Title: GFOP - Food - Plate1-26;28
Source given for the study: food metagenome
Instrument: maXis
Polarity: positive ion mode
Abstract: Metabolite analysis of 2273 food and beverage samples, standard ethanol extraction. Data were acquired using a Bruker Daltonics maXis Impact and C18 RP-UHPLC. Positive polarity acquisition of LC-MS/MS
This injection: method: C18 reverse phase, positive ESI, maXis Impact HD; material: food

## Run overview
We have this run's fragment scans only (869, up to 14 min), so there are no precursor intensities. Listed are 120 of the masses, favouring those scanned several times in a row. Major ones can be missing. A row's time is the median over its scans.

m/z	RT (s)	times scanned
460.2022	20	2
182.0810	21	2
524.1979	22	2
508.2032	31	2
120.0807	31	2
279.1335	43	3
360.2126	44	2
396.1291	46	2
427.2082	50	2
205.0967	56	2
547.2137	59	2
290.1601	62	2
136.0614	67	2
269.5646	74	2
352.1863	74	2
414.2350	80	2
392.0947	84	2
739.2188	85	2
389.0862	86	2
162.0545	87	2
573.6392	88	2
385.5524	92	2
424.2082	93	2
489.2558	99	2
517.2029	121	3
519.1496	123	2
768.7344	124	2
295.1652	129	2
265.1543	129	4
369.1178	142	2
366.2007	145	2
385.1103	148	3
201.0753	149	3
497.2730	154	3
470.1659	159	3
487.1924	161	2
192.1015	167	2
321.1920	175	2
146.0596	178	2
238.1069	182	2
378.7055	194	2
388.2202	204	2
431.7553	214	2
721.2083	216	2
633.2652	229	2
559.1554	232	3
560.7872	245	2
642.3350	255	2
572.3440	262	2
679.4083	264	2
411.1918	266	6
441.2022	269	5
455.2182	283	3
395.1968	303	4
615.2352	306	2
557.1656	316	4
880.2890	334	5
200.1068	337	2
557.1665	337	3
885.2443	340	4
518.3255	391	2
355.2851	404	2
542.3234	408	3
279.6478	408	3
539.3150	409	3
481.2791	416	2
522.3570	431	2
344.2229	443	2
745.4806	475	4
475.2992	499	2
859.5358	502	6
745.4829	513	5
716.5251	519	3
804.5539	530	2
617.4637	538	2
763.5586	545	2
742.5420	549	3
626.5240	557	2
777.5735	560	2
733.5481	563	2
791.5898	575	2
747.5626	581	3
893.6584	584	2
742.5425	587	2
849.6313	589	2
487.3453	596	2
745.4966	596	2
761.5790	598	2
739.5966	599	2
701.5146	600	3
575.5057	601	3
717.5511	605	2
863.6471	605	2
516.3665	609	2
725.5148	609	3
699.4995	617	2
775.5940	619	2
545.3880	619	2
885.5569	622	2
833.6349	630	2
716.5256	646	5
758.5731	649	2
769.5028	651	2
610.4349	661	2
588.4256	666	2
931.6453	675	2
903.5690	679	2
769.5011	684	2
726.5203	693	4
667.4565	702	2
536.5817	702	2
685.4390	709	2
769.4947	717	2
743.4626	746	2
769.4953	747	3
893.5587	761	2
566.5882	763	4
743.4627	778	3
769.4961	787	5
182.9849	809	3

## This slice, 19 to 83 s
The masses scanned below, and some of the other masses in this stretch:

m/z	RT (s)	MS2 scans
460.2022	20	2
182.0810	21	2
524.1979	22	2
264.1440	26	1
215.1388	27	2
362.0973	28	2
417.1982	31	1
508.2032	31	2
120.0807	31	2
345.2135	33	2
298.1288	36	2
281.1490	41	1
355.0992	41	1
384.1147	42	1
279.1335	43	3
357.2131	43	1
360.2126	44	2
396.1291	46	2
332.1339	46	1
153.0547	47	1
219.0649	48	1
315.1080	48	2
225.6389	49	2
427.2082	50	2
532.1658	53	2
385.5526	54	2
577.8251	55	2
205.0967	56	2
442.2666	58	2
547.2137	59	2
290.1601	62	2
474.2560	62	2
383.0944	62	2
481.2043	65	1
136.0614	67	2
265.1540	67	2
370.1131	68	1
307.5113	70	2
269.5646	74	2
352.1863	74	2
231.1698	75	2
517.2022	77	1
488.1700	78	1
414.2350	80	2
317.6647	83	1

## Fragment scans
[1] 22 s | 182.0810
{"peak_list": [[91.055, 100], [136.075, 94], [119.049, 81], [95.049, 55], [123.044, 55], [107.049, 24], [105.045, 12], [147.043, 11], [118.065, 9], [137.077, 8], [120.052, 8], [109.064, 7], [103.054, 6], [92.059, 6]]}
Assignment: Level 2: Tyrosine | C9H11NO3 | [M+H]+ | c1cc(CC(N)C(=O)O)ccc1O.
Peaks:
m/z 91.055 C7H7+ benzyl/tropylium
m/z 95.049 C6H7O+ (C3H5NO2 lost)
m/z 103.054 C8H7+ (CH5NO3 lost)
m/z 107.049 C7H7O+ hydroxybenzyl
m/z 109.064 C7H9O+ (C2H3NO2 lost)
m/z 118.065 C8H8N+ (CH2O2 + H2O lost)
m/z 119.049 C8H7O+ (CH5NO2 lost)
m/z 123.044 C7H7O2+ (C2H5NO lost)
m/z 136.075 C8H10NO+ tyrosine immonium
m/z 147.043 C9H7O2+ (H2O + NH3 lost)

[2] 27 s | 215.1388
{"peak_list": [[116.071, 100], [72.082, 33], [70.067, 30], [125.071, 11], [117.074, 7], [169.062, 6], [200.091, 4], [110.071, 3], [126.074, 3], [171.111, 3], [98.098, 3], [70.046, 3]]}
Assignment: Putatively Valylproline (C10H18N2O3, [M+H]+): CC(C)C(N)C(=O)N1CCCC1C(=O)O.
Peaks:
m/z 116.071 C5H10NO2+ (C5H9NO lost)
m/z 125.071 C6H9N2O+ (C4H10O2 lost)

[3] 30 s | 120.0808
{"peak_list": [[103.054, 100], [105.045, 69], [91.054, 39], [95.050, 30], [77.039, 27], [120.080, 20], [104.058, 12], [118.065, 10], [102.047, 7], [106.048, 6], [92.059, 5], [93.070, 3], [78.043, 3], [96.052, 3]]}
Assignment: The ion is C8H10N+. Estimated probability 1.00.
Peaks:
m/z 77.039 C6H5+ (C2H5N lost)
m/z 91.054 C7H7+ (CH3N lost)
m/z 103.054 C8H7+ (NH3 lost)
m/z 120.080 C8H10N+ precursor

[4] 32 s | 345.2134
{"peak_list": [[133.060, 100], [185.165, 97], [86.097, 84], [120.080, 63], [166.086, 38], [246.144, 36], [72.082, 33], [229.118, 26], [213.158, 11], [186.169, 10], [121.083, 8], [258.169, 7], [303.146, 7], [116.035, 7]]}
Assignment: Ion C15H29N4O5+, likely [M+H]+ of C15H28N4O5; structure open. Estimated probability 0.99. Class: Polypeptides.
Structure candidates for C15H28N4O5 [M+H]+, most likely first:
Val-Leu-Asn, CC(C)CC(NC(=O)C(N)C(C)C)C(=O)NC(CC(N)=O)C(=O)O, p=0.07
Val-Ile-Asn, CCC(C)C(NC(=O)C(N)C(C)C)C(=O)NC(CC(N)=O)C(=O)O, p=0.04
not listed, p=0.89
Peaks:
m/z 72.082 C4H10N+
m/z 86.097 C5H12N+
m/z 116.035 C4H6NO3+
m/z 120.080 C8H10N+
m/z 133.060 C4H9N2O3+
m/z 166.086 C9H12NO2+
m/z 185.165 C10H21N2O+
m/z 213.158 C11H21N2O2+
m/z 229.118 C10H17N2O4+
m/z 246.144 C10H20N3O4+ (C5H9NO lost)
m/z 258.169 C13H24NO4+ (C2H5N3O lost)

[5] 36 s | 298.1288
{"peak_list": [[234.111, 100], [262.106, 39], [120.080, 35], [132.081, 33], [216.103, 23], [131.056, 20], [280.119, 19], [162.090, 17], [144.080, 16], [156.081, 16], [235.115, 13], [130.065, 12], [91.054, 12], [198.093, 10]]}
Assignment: Ion C14H20NO6+, likely [M+H]+ of C14H19NO6; structure open. Estimated probability 0.98.
Structure candidates for C14H19NO6 [M+H]+, most likely first:
O=C(O)C(Cc1ccccc1)NCC1(O)OCC(O)C1O, p=0.28
O=CC(NC(Cc1ccccc1)C(=O)O)C(O)C(O)CO (in silico), p=0.05
O=C(O)C(Cc1ccccc1)N=CC(O)C(O)C(O)CO (in silico), p=0.03
not listed, p=0.64
Peaks:
m/z 91.054 C7H7+
m/z 120.080 C8H10N+
m/z 130.065 C9H8N+
m/z 132.081 C9H10N+
m/z 144.080 C10H10N+
m/z 156.081 C11H10N+
m/z 162.090 C10H12NO+
m/z 216.103 C13H14NO2+
m/z 234.111 C13H16NO3+ (CH2O2 + H2O lost)
m/z 262.106 C14H16NO4+ (2 H2O lost)
m/z 280.119 C14H18NO5+ (H2O lost)

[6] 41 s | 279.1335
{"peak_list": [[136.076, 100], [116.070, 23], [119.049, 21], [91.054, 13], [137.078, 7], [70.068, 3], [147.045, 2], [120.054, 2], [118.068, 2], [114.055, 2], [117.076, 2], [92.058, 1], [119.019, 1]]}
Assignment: Level 2: tyrosyl-proline | C14H18N2O4 | [M+H]+ | NC(Cc1ccc(O)cc1)C(=O)N1CCCC1C(=O)O.
Peaks:
m/z 91.054 C7H7+ benzyl/tropylium
m/z 114.055 C5H8NO2+
m/z 116.070 C5H10NO2+
m/z 119.049 C8H7O+
m/z 136.076 C8H10NO+ tyrosine immonium

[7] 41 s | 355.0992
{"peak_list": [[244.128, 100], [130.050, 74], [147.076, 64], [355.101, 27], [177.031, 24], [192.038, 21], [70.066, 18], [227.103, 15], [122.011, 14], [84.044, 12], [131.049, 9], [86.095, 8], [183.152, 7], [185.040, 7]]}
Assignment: Fragments with one fitting formula: 147.076 C5H11N2O3+, 130.050 C5H8NO3+, 86.095 C5H12N+, 84.044 C4H6NO+, 70.066 C4H8N+. Often a marker: 70.066 (proline immonium); isomers are possible.

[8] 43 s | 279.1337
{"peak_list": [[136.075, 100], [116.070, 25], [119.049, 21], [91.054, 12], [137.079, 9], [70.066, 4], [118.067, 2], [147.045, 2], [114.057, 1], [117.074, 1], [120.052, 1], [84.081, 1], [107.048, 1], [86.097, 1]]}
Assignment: Level 2: tyrosyl-proline | C14H18N2O4 | [M+H]+ | NC(Cc1ccc(O)cc1)C(=O)N1CCCC1C(=O)O. (Carboxylic acids and derivatives).
Peaks:
m/z 70.066 C4H8N+ pyrrolinium (proline/pyrrolidine immonium)
m/z 91.054 C7H7+ benzyl/tropylium
m/z 116.070 C5H10NO2+
m/z 119.049 C8H7O+
m/z 136.075 C8H10NO+ tyrosine immonium
m/z 147.045 C9H7O2+

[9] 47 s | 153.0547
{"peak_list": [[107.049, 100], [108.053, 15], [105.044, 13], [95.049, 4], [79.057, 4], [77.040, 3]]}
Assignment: Ion formula probably C8H9O3+. Estimated probability 0.81.
Peaks:
m/z 107.049 C7H7O+ (CH2O2 lost)

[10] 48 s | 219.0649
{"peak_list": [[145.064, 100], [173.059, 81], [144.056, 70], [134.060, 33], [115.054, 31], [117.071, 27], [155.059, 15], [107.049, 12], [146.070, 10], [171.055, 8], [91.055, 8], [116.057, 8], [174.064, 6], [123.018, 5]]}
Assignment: Tentatively Acifran, CC1(c2ccccc2)OC(C(=O)O)=CC1=O or a related isomer (C12H10O4, [M+H]+). Estimated probability 0.55.
Structure candidates for C12H10O4 [M+H]+, most likely first:
Acifran, CC1(c2ccccc2)OC(C(=O)O)=CC1=O, p=0.33
not listed, p=0.67
Peaks:
m/z 91.055 C7H7+
m/z 107.049 C7H7O+
m/z 115.054 C9H7+
m/z 117.071 C9H9+
m/z 145.064 C10H9O+ (C2H2O3 lost)
m/z 173.059 C11H9O2+ (CH2O2 lost)

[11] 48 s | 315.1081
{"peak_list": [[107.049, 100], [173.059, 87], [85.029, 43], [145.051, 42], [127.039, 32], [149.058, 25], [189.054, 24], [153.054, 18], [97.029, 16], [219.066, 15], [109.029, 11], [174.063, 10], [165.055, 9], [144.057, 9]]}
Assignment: Ion C14H19O8+, likely [M+H]+ of C14H18O8; structure open. Estimated probability 0.99. Class: Organooxygen compounds.
Peaks:
m/z 85.029 C4H5O2+
m/z 97.029 C5H5O2+
m/z 107.049 C7H7O+
m/z 109.029 C6H5O2+
m/z 127.039 C6H7O3+
m/z 153.054 C8H9O3+
m/z 165.055 C9H9O3+
m/z 173.059 C11H9O2+
m/z 189.054 C11H9O3+
m/z 219.066 C12H11O4+

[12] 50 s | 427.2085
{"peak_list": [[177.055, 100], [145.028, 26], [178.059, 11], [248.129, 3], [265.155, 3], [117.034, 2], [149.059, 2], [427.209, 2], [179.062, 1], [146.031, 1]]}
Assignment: Ion C20H31N2O8+, likely [M+H]+ of C20H30N2O8; structure open. Estimated probability 0.94. Class: Cinnamic acids and derivatives.
Structure candidates for C20H30N2O8 [M+H]+, most likely first:
COc1cc(C=CC(=O)NCCCCNCC(=O)C(O)C(O)C(O)CO)ccc1O (in silico), p=0.21
not listed, p=0.79
Peaks:
m/z 145.028 C9H5O2+
m/z 177.055 C10H9O3+
m/z 427.209 C20H31N2O8+ precursor

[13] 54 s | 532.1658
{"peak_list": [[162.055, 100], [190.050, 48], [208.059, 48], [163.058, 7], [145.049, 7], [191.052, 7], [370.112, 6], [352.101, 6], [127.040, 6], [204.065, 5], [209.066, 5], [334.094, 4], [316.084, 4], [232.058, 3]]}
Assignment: Ion C22H30NO14+, likely [M+H]+ of C22H29NO14; structure open. Estimated probability 0.96.
Peaks:
m/z 145.049 C6H9O4+
m/z 162.055 C9H8NO2+
m/z 190.050 C10H8NO3+
m/z 204.065 C11H10NO3+
m/z 208.059 C10H10NO4+
m/z 209.066 C7H13O7+
m/z 334.094 C16H16NO7+
m/z 352.101 C16H18NO8+
m/z 370.112 C16H20NO9+

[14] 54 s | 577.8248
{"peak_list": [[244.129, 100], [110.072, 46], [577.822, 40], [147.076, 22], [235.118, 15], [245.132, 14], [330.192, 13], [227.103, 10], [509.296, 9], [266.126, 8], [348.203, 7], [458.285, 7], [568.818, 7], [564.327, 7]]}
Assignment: Fragments with one fitting formula: 147.076 C5H11N2O3+.

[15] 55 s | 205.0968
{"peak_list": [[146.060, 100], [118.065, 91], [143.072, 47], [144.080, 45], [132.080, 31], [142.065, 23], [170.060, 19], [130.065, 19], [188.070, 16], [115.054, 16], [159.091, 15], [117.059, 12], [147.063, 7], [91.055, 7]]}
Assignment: [M+H]+ of Tryptophan (C11H12N2O2); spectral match. NC(Cc1c[nH]c2ccccc12)C(=O)O Isomers are not excluded. Class: Organoheterocyclic compounds > Indoles and derivatives.
Peaks:
m/z 91.055 C7H7+
m/z 115.054 C9H7+ (C2H6N2O2 lost)
m/z 118.065 C8H8N+ (C3H5NO2 lost)
m/z 130.065 C9H8N+ indolylmethyl (quinolinium)
m/z 132.080 C9H10N+ (C2H3NO2 lost)
m/z 142.065 C10H8N+ (CH5NO2 lost)
m/z 143.072 C10H9N+•
m/z 144.080 C10H10N+ (CH3NO2 lost)
m/z 146.060 C9H8NO+ (C2H5NO lost)
m/z 159.091 C10H11N2+ tryptophan immonium
m/z 170.060 C11H8NO+ (H2O + NH3 lost)
m/z 188.070 C11H10NO2+ (NH3 lost)

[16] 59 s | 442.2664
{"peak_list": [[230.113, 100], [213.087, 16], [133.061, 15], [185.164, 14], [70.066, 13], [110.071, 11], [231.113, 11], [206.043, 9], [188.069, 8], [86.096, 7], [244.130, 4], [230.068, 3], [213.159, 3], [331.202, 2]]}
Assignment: Ion C20H36N5O6+, likely [M+H]+ of C20H35N5O6; structure open. Estimated probability 0.96.
Structure candidates for C20H35N5O6 [M+H]+, most likely first:
CCC(C)C(N)C(=O)NC(C(=O)N1CCCC1C(=O)NC(CC(N)=O)C(=O)O)C(C)C (in silico), p=0.10
CC(C)CC(N)C(=O)NC(C(=O)N1CCCC1C(=O)NC(CC(N)=O)C(=O)O)C(C)C (in silico), p=0.07
not listed, p=0.83
Peaks:
m/z 70.066 C4H8N+
m/z 86.096 C5H12N+
m/z 110.071 C5H8N3+
m/z 133.061 C4H9N2O3+
m/z 185.164 C10H21N2O+
m/z 213.087 C9H13N2O4+
m/z 230.113 C9H16N3O4+
m/z 231.113 C13H15N2O2+
m/z 244.130 C10H18N3O4+

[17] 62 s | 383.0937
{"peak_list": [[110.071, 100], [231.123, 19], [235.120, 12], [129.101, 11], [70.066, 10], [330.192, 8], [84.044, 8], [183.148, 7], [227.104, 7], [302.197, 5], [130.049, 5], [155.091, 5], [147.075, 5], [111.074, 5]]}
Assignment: Fragments with one fitting formula: 130.049 C5H8NO3+, 84.044 C4H6NO+, 70.066 C4H8N+.

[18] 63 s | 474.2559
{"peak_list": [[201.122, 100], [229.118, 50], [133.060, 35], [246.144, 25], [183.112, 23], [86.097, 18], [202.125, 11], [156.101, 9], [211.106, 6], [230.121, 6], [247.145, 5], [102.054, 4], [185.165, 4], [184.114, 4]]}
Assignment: The ion is C20H36N5O8+. Estimated probability 0.99.
Peaks:
m/z 86.097 C5H12N+
m/z 102.054 C4H8NO2+
m/z 133.060 C4H9N2O3+
m/z 156.101 C8H14NO2+
m/z 183.112 C9H15N2O2+
m/z 185.165 C10H21N2O+
m/z 201.122 C9H17N2O3+
m/z 229.118 C10H17N2O4+
m/z 246.144 C10H20N3O4+

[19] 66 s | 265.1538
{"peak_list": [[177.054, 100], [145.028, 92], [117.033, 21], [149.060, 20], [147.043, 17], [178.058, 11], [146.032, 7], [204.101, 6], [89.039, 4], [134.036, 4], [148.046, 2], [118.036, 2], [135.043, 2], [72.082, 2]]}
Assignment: C14H20N2O3, seen as [M+H]+. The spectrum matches Feruloylputrescine, c1(OC)cc(C=CC(=O)NCCCCN)ccc1O (MSI level 2).
Peaks:
m/z 89.039 C7H5+
m/z 117.033 C8H5O+
m/z 135.043 C8H7O2+
m/z 145.028 C9H5O2+
m/z 147.043 C9H7O2+ coumaroyl acylium
m/z 149.060 C9H9O2+
m/z 177.054 C10H9O3+ feruloyl acylium

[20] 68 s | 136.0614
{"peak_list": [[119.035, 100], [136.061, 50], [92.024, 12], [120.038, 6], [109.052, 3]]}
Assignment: The ion is C5H6N5+. Estimated probability 1.00.
Peaks:
m/z 92.024 C4H2N3+ (CH4N2 lost)
m/z 119.035 C5H3N4+ (NH3 lost)
m/z 136.061 C5H6N5+ precursor

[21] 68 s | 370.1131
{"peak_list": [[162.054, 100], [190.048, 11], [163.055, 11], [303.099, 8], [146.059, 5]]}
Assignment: Ion formula probably C16H20NO9+. Estimated probability 0.51.
Peaks:
m/z 146.059 C9H8NO+
m/z 162.054 C9H8NO2+
m/z 163.055 C13H7+
m/z 190.048 C10H8NO3+

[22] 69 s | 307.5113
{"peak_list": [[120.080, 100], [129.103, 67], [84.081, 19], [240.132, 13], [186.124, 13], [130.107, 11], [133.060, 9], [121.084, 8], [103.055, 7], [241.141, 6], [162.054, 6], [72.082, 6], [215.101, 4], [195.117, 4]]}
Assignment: Fragments with one fitting formula: 84.081 C5H10N+. Often a marker: 84.081 (lysine or pipecolate immonium); isomers are possible.

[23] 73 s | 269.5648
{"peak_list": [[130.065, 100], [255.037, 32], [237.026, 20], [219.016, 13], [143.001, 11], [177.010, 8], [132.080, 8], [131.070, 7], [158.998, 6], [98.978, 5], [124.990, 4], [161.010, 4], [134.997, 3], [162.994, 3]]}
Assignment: No annotation.

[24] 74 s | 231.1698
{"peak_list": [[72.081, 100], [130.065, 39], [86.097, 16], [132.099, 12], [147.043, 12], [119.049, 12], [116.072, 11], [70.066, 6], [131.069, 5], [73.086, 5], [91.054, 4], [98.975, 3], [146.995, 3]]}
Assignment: Ion C11H23N2O3+, likely [M+H]+ of C11H22N2O3; structure open. Estimated probability 0.86. Class: Carboxylic acids and derivatives. A better scan would help confirm this.
Structure candidates for C11H22N2O3 [M+H]+, most likely first:
Valylleucine, CC(C)CC(NC(=O)C(N)C(C)C)C(=O)O, p=0.11
ValylIsoleucine, CCC(C)C(NC(=O)C(N)C(C)C)C(=O)O, p=0.03
not listed, p=0.86
Peaks:
m/z 72.081 C4H10N+
m/z 86.097 C5H12N+
m/z 119.049 C8H7O+

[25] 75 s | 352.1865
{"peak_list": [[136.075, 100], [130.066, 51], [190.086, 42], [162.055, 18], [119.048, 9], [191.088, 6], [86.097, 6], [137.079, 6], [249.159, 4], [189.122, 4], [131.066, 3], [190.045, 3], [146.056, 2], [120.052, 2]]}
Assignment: Ion C17H26N3O5+, likely [M+H]+ of C17H25N3O5; structure open. Estimated probability 0.75.
Structure candidates for C17H25N3O5 [M+H]+, most likely first:
Tyr-Gly-Ile, CCC(C)C(NC(=O)CNC(=O)C(N)Cc1ccc(O)cc1)C(=O)O, p=0.13
Tyr-Leu-Gly, CC(C)CC(NC(=O)C(N)Cc1ccc(O)cc1)C(=O)NCC(=O)O, p=0.08
Tyr-Ala-Val, CC(NC(=O)C(N)Cc1ccc(O)cc1)C(=O)NC(C(=O)O)C(C)C, p=0.07
Tyr-Ile-Gly, CCC(C)C(NC(=O)C(N)Cc1ccc(O)cc1)C(=O)NCC(=O)O, p=0.07
Tyr-Gly-Leu, CC(C)CC(NC(=O)CNC(=O)C(N)Cc1ccc(O)cc1)C(=O)O, p=0.03
not listed, p=0.62
Peaks:
m/z 86.097 C5H12N+
m/z 130.066 C9H8N+
m/z 136.075 C8H10NO+
m/z 162.055 C9H8NO2+
m/z 190.086 C11H12NO2+
m/z 249.159 C14H21N2O2+

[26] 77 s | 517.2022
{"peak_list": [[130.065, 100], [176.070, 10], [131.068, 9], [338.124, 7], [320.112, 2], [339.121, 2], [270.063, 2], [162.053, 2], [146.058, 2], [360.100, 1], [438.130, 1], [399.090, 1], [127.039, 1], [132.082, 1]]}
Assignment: Tentatively O=C(Cc1c[nH]c2ccccc12)OC1C(O)C(O)C(O)C(OC2OC(CO)C(O)C(O)C2O)C1O or a related isomer (C22H29NO12, [M+NH4]+). Estimated probability 0.51. Class: Indoles and derivatives.
Structure candidates for C22H29NO12 [M+NH4]+, most likely first:
O=C(Cc1c[nH]c2ccccc12)OC1C(O)C(O)C(O)C(OC2OC(CO)C(O)C(O)C2O)C1O, p=0.14
O=C(Cc1c[nH]c2ccccc12)OC1C(O)C(O)C(OC2OC(CO)C(O)C(O)C2O)C(O)C1O, p=0.09
O=C(Cc1c[nH]c2ccccc12)OC1C(O)C(O)C(O)C(O)C1OC1OC(CO)C(O)C(O)C1O, p=0.03
not listed, p=0.74
Peaks:
m/z 130.065 C9H8N+
m/z 176.070 C10H10NO2+
m/z 338.124 C16H20NO7+

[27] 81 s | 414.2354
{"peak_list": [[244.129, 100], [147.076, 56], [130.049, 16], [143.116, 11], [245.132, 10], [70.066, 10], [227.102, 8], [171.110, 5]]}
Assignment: Ion C18H32N5O6+, likely [M+H]+ of C18H31N5O6; structure open. Estimated probability 1.00. Class: Polypeptides.
Structure candidates for C18H31N5O6 [M+H]+, most likely first:
CCC(C)C(NC(=O)CN)C(=O)N1CCCC1C(=O)NC(CCC(N)=O)C(=O)O (in silico), p=0.11
CC(C)CC(NC(=O)CN)C(=O)N1CCCC1C(=O)NC(CCC(N)=O)C(=O)O (in silico), p=0.05
not listed, p=0.84
Peaks:
m/z 130.049 C5H8NO3+
m/z 147.076 C5H11N2O3+
m/z 227.102 C10H15N2O4+
m/z 244.129 C10H18N3O4+

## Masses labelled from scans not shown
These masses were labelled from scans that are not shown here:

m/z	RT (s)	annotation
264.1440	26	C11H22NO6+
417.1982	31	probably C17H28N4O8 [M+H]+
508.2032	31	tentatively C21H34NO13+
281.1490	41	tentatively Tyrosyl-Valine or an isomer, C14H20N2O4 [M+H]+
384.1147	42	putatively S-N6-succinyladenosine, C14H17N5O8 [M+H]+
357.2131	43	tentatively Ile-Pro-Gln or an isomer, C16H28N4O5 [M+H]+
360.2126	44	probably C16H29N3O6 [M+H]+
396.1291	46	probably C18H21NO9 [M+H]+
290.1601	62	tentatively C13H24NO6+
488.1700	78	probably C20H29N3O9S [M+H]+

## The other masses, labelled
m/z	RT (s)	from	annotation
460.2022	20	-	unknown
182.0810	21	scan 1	putatively Tyrosine, C9H11NO3 [M+H]+
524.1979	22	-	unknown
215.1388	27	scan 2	putatively Valylproline, C10H18N2O3 [M+H]+
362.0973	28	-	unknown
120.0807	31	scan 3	C8H10N+
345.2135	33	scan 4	probably C15H28N4O5 [M+H]+
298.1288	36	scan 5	probably C14H19NO6 [M+H]+
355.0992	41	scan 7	unknown
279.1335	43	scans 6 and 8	putatively tyrosyl-proline, C14H18N2O4 [M+H]+
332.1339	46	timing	probably [M+NH4]+ of the molecule that gives 315.1080 (C14H18O8)
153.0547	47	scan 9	tentatively C8H9O3+
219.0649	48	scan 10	tentatively Acifran or an isomer, C12H10O4 [M+H]+
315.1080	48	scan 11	probably C14H18O8 [M+H]+
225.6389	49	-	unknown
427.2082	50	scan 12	probably C20H30N2O8 [M+H]+
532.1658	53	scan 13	probably C22H29NO14 [M+H]+
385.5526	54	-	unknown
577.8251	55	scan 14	unknown
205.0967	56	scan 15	putatively Tryptophan, C11H12N2O2 [M+H]+
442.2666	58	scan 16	probably C20H35N5O6 [M+H]+
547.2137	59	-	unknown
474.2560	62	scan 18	C20H36N5O8+
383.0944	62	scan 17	unknown
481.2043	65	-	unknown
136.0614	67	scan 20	C5H6N5+
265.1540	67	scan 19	putatively Feruloylputrescine, C14H20N2O3 [M+H]+
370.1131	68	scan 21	tentatively C16H20NO9+
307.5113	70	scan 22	unknown
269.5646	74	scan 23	unknown
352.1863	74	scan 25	probably C17H25N3O5 [M+H]+
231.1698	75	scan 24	probably C11H22N2O3 [M+H]+
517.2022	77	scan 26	tentatively O=C(Cc1c[nH]c2ccccc12)OC1C(O)C(O)C(O)C(OC2OC(CO)C(O)C(O)C2O)C1O or an isomer, C22H29NO12 [M+NH4]+
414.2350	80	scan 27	probably C18H31N5O6 [M+H]+
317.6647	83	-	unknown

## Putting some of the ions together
- At 48 s, 2 masses probably come from one molecule, C14H18O8: 315.1080 [M+H]+ and 332.1339 [M+NH4]+.